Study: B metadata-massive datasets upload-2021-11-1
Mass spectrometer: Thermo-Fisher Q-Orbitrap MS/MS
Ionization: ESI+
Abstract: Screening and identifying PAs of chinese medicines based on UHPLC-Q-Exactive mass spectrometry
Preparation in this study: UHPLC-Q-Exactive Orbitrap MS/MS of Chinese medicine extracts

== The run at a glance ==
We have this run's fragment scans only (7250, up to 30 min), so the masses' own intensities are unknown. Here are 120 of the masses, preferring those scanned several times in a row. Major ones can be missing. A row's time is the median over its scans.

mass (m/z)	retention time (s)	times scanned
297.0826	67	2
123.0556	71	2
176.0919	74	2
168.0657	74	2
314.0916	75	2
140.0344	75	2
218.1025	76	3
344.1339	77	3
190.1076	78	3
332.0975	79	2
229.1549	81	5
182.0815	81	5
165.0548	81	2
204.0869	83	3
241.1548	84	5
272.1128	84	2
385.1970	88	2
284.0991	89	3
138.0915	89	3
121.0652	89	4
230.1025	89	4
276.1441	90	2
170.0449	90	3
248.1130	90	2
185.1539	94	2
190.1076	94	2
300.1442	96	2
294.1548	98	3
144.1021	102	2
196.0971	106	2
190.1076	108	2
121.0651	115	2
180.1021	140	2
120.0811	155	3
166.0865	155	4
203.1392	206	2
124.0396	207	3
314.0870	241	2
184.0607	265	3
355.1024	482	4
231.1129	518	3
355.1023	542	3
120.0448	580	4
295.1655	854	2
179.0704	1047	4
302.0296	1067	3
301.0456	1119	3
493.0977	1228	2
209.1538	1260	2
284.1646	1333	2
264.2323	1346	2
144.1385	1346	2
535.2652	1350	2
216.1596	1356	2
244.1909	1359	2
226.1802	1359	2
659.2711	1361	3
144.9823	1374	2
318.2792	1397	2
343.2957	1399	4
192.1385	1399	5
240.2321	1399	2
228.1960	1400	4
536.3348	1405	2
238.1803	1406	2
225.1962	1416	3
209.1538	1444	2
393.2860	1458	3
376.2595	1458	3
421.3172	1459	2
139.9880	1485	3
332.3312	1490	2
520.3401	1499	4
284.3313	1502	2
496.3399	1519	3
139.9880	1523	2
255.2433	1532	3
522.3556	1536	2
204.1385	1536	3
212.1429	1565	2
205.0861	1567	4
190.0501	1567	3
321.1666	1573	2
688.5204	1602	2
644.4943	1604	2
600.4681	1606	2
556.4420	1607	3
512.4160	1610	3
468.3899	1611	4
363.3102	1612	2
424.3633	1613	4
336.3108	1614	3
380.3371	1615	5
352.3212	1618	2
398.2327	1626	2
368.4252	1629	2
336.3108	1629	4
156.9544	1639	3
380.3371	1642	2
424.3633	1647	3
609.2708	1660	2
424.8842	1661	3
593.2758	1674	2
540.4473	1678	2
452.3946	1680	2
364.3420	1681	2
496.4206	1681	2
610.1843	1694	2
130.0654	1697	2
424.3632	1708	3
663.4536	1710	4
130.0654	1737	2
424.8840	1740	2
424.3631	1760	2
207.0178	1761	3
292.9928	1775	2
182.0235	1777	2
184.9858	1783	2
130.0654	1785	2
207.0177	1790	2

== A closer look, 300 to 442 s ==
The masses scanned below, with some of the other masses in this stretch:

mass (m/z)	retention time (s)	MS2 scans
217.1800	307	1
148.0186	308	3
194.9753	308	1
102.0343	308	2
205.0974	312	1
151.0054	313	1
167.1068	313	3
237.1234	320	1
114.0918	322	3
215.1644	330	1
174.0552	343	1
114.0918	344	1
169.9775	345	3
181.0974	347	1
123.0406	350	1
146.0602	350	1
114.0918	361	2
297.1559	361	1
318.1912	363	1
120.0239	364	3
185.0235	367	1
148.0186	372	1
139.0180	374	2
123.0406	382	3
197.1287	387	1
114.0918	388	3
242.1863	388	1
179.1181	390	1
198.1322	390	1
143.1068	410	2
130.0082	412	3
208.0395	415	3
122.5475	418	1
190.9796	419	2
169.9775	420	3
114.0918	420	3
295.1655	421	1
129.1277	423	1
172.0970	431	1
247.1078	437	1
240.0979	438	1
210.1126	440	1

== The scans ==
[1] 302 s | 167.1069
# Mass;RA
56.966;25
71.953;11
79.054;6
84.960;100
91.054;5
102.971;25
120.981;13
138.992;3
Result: Tentative composition C10H15O2+. This spectrum alone may not be enough to confirm it. Much of the strong signal is not assigned to this ion.

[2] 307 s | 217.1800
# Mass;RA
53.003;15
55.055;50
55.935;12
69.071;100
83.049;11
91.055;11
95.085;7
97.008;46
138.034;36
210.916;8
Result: C12H25O3+; most likely C12H24O3 as [M+H]+. No structure assigned. (p = 0.93).
Peak assignments: 95.085: C7H11+; 91.055: C7H7+; 83.049: C5H7O+; 69.071: C5H9+; 55.055: C4H7+; 53.003: C3HO+
Ranked candidates for C12H24O3 [M+H]+: CC(C)C(=O)OCC(C)(C)C(O)C(C)C (0.07); (1-hydroxy-2,2,4-trimethylpentan-3-yl) 2-methylpropanoate, CC(C)C(=O)OC(C(C)C)C(C)(C)CO (0.04); none of these (0.89)

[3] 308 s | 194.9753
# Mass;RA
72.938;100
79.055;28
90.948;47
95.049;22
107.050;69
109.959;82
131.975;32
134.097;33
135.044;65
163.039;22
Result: No confident formula. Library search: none.

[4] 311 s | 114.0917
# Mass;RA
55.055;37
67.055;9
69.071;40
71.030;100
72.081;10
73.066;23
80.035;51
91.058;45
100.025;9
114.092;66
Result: Composition C6H12NO+; not identified further. Much of the strong signal is not assigned to this ion.

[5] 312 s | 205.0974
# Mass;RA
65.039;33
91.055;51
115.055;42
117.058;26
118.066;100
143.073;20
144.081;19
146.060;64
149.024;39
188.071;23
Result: Likely Tryptophan, NC(Cc1c[nH]c2ccccc12)C(=O)O (C11H12N2O2, [M+H]+). (p = 0.81). Likely class: Indoles and derivatives.
Peak assignments: 188.071: C11H10NO2+; 146.060: C9H8NO+; 144.081: C10H10N+; 143.073: C10H9N+•; 118.066: C8H8N+; 117.058: C8H7N+•; 115.055: C9H7+; 91.055: C7H7+; 65.039: C5H5+
Ranked candidates for C11H12N2O2 [M+H]+: Tryptophan, NC(Cc1c[nH]c2ccccc12)C(=O)O (0.81); none of these (0.19)

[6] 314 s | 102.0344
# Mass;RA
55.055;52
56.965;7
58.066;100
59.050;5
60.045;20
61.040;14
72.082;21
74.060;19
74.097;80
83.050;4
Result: No confident formula. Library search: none.

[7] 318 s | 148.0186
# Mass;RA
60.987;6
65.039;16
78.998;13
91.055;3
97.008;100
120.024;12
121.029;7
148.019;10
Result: Tentative composition C11H2N+. Possibly formed in the source.

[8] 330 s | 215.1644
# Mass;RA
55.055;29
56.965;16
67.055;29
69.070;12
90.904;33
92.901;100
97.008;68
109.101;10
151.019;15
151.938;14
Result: Composition C12H23O3+; not identified further. A better scan would help confirm this. Much of the strong signal is not assigned to this ion.

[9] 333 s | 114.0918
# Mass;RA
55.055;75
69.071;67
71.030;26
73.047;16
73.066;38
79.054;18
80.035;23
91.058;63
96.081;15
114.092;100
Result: Composition C6H12NO+; not identified further. (p = 0.99).
Peak assignments: 114.092: C6H12NO+ (precursor); 96.081: C6H10N+; 79.054: C6H7+; 73.066: C4H9O+; 69.071: C5H9+; 55.055: C4H7+

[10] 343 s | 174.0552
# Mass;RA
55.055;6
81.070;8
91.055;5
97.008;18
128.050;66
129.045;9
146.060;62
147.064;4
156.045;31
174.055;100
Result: C10H8NO2+; most likely C10H7NO2 as [M+H]+. No structure assigned. (p = 0.94).
Peak assignments: 174.055: C10H8NO2+ (precursor); 156.045: C10H6NO+; 146.060: C9H8NO+; 128.050: C9H6N+; 91.055: C7H7+
Ranked candidates for C10H7NO2 [M+H]+: 2-quinolinecarboxylic acid, O=C(O)c1ccc2ccccc2n1 (0.44); none of these (0.56)

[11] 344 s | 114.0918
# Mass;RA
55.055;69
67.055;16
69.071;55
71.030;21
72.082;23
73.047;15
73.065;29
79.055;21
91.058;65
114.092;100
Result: Composition C6H12NO+; not identified further. (p = 0.99).
Peak assignments: 114.092: C6H12NO+ (precursor); 79.055: C6H7+; 73.065: C4H9O+; 72.082: C4H10N+; 69.071: C5H9+; 67.055: C5H7+; 55.055: C4H7+

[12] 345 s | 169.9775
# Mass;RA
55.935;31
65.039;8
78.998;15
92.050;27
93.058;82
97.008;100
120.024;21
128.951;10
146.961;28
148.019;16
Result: No confident formula. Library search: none.

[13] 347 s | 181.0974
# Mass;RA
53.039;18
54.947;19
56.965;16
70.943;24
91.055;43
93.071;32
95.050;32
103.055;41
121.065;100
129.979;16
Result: Composition C9H13N2O2+; not identified further. (p = 0.94).
Peak assignments: 121.065: C8H9O+; 103.055: C8H7+; 95.050: C6H7O+; 93.071: C7H9+; 91.055: C7H7+; 53.039: C4H5+

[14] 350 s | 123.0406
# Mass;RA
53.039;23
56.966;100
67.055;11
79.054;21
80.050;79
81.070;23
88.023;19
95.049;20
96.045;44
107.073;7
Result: Small ions: 67.055 C5H7+, 53.039 C4H5+. No confident formula. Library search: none.

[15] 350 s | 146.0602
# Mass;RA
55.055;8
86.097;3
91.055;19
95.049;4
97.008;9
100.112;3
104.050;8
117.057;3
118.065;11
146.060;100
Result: Composition C9H8NO+; not identified further.

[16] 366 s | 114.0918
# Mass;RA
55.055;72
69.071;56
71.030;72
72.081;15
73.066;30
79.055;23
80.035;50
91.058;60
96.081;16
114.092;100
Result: Composition C6H12NO+; not identified further. (p = 0.99).
Peak assignments: 114.092: C6H12NO+ (precursor); 96.081: C6H10N+; 79.055: C6H7+; 73.066: C4H9O+; 72.081: C4H10N+; 69.071: C5H9+; 55.055: C4H7+

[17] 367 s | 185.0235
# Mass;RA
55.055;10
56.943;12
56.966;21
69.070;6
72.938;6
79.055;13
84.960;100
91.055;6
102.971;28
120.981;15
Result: No confident formula. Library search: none.

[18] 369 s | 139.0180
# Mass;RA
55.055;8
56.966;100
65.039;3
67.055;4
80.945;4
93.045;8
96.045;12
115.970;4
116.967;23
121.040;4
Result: Small ions: 93.045 C5H5N2+, 55.055 C4H7+. No confident formula. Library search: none.

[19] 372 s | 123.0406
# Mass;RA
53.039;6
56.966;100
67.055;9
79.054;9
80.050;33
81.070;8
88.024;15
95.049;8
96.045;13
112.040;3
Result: Small ions: 67.055 C5H7+. No confident formula. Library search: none.

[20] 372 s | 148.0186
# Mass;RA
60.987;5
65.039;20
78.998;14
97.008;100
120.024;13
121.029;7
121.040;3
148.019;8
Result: Tentative composition C11H2N+. Possibly formed in the source.

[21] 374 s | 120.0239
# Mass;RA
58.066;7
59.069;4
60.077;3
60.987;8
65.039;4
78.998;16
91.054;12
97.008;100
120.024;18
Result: No confident formula. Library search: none.

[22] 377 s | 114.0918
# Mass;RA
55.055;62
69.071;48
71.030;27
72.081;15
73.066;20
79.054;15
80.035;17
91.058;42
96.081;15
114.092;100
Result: Composition C6H12NO+; not identified further. (p = 0.99).
Peak assignments: 114.092: C6H12NO+ (precursor); 96.081: C6H10N+; 79.054: C6H7+; 73.066: C4H9O+; 72.081: C4H10N+; 69.071: C5H9+; 55.055: C4H7+

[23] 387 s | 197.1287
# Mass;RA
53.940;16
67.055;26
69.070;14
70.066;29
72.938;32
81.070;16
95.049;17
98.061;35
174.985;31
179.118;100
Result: Tentative composition C10H17N2O2+. (p = 0.81).
Peak assignments: 179.118: C10H15N2O+; 98.061: C5H8NO+; 95.049: C6H7O+; 81.070: C6H9+; 70.066: C4H8N+; 69.070: C5H9+; 67.055: C5H7+

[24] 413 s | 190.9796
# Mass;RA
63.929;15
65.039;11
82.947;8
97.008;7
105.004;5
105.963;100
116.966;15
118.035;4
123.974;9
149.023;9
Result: Probably not a sample metabolite as such: calcium adduct ion, CaC3H7N2O3S+. (p = 0.53)

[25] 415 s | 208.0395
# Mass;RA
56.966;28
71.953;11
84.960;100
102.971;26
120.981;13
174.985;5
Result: Reads as inorganic or metal-containing ion. (p = 0.80)

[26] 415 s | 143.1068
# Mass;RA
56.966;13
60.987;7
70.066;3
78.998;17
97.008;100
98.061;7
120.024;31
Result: Tentative composition C8H15O2+. This spectrum alone may not be enough to confirm it. Much of the strong signal is not assigned to this ion.

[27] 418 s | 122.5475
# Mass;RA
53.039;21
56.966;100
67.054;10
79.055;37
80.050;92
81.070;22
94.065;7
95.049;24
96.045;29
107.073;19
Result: No confident formula. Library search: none.

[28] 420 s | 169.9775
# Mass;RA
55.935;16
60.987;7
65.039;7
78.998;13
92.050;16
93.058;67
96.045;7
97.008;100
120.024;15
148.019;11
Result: No confident formula. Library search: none.

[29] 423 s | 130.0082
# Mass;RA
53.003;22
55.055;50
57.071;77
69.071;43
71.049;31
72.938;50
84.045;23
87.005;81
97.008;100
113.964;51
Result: No confident formula. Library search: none.

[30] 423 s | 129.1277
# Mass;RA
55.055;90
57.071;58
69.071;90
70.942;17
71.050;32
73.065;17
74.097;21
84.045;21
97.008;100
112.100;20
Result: C8H17O+; most likely C8H16O as [M+H]+. No structure assigned. (p = 0.96).
Peak assignments: 73.065: C4H9O+; 71.050: C4H7O+; 69.071: C5H9+; 57.071: C4H9+; 55.055: C4H7+
Ranked candidates for C8H16O [M+H]+: CC(C)=CCCC(C)O (0.15); 2-Ethylhexanal, CCCCC(C=O)CC (0.11); 1-Octen-3-ol, C=CC(O)CCCCC (0.11); 3,5-dimethylhex-1-en-3-ol, C=CC(C)(O)CC(C)C (0.05); none of these (0.58)

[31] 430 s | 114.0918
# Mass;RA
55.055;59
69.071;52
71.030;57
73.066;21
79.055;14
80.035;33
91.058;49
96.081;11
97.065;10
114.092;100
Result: Composition C6H12NO+; not identified further. (p = 0.99).
Peak assignments: 114.092: C6H12NO+ (precursor); 97.065: C6H9O+; 96.081: C6H10N+; 79.055: C6H7+; 73.066: C4H9O+; 69.071: C5H9+; 55.055: C4H7+

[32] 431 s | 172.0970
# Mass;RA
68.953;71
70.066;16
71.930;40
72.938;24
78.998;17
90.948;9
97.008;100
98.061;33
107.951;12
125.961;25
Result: Tentative composition C8H14NO3+. This spectrum alone may not be enough to confirm it. Much of the strong signal is not assigned to this ion.

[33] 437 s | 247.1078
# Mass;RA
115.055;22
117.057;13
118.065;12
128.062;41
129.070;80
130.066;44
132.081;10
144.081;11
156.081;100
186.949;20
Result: C13H15N2O3+; most likely C13H14N2O3 as [M+H]+. No structure assigned. (p = 0.94).
Peak assignments: 156.081: C11H10N+; 144.081: C10H10N+; 132.081: C9H10N+; 130.066: C9H8N+; 129.070: C10H9+; 128.062: C10H8+•; 118.065: C8H8N+; 117.057: C8H7N+•; 115.055: C9H7+
Ranked candidates for C13H14N2O3 [M+H]+: O=C(O)C1Cc2c([nH]c3ccccc23)C(CO)N1 (0.44); 3-(3-acetylindol-3-yl)-2-aminopropanoic acid, CC(=O)C1(CC(N)C(=O)O)C=Nc2ccccc21 (0.10); 3-[amino(1H-indol-3-yl)methyl]oxetane-3-carboxylic acid, NC(c1c[nH]c2ccccc12)C1(C(=O)O)COC1 (0.03); 2-amino-2-[3-(1H-indol-3-yl)oxetan-3-yl]acetic acid, NC(C(=O)O)C1(c2c[nH]c3ccccc23)COC1 (0.03); 3-amino-5-(hydroxymethyl)-4-(1H-indol-3-yl)oxolan-2-one, NC1C(=O)OC(CO)C1c1c[nH]c2ccccc12 (0.03); none of these (0.37)

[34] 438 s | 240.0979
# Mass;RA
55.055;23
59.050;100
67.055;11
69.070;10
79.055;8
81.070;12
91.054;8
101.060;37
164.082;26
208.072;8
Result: Tentative composition C10H14N3O4+. (p = 0.67).
Peak assignments: 208.072: C9H10N3O3+; 164.082: C8H10N3O+; 101.060: C5H9O2+; 91.054: C7H7+; 81.070: C6H9+; 79.055: C6H7+; 69.070: C5H9+; 67.055: C5H7+; 59.050: C3H7O+; 55.055: C4H7+

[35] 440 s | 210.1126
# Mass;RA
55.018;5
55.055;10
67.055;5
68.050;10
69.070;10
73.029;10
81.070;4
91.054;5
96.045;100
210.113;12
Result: Composition C11H16NO3+; not identified further. (p = 0.93).
Peak assignments: 210.113: C11H16NO3+ (precursor); 96.045: C5H6NO+; 91.054: C7H7+; 81.070: C6H9+; 73.029: C3H5O2+; 69.070: C5H9+; 68.050: C4H6N+; 67.055: C5H7+; 55.055: C4H7+; 55.018: C3H3O+

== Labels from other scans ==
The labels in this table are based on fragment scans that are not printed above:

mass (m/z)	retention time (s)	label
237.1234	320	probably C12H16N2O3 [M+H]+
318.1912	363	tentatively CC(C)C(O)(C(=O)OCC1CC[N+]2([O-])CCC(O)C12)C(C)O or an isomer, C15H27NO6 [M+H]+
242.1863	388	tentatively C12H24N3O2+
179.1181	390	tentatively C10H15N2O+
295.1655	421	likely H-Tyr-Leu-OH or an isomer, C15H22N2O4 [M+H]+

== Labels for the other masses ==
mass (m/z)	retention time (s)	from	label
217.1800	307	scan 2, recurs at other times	probably C12H24O3 [M+H]+ (perhaps background, or a peak's tail)
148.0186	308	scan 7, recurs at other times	tentatively C11H2N+ (perhaps background, or a peak's tail)
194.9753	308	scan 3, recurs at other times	unassigned (perhaps background, or a peak's tail)
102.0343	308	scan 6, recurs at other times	unassigned (perhaps background, or a peak's tail)
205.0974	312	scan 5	likely Tryptophan, C11H12N2O2 [M+H]+
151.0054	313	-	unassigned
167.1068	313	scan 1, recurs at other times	tentatively C10H15O2+ (the spectrum may be mixed) (perhaps background, or a peak's tail)
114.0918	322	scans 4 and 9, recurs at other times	probably C6H12NO+ (the spectrum may be mixed) (perhaps background, or a peak's tail)
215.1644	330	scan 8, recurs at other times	probably C12H23O3+ (the spectrum may be mixed) (perhaps background, or a peak's tail)
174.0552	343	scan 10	probably C10H7NO2 [M+H]+
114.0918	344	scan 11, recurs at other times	C6H12NO+ (perhaps background, or a peak's tail)
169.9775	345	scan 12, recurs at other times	unassigned (perhaps background, or a peak's tail)
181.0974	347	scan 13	C9H13N2O2+
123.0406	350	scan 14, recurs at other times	unassigned (perhaps background, or a peak's tail)
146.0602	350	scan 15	probably C9H8NO+
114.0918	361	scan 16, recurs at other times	C6H12NO+ (perhaps background, or a peak's tail)
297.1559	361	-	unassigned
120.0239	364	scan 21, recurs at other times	unassigned (perhaps background, or a peak's tail)
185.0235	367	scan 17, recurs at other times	unassigned (perhaps background, or a peak's tail)
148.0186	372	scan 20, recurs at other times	tentatively C11H2N+ (perhaps background, or a peak's tail)
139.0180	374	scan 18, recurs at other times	unassigned (perhaps background, or a peak's tail)
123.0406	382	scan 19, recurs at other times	unassigned (perhaps background, or a peak's tail)
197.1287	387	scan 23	tentatively C10H17N2O2+
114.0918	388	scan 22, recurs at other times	C6H12NO+ (perhaps background, or a peak's tail)
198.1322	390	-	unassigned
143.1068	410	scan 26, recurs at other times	tentatively C8H15O2+ (the spectrum may be mixed) (perhaps background, or a peak's tail)
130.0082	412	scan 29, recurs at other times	unassigned (perhaps background, or a peak's tail)
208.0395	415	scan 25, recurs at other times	probably an inorganic or metal-containing ion (perhaps background, or a peak's tail)
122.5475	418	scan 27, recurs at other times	unassigned (perhaps background, or a peak's tail)
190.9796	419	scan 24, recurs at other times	probably a calcium adduct ion (perhaps background, or a peak's tail)
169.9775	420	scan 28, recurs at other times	unassigned (perhaps background, or a peak's tail)
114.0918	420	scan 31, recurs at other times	C6H12NO+ (perhaps background, or a peak's tail)
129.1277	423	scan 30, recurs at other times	probably C8H16O [M+H]+ (perhaps background, or a peak's tail)
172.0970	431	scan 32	tentatively C8H14NO3+ (the spectrum may be mixed)
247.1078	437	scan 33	probably C13H14N2O3 [M+H]+
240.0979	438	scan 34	tentatively C10H14N3O4+
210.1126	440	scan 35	C11H16NO3+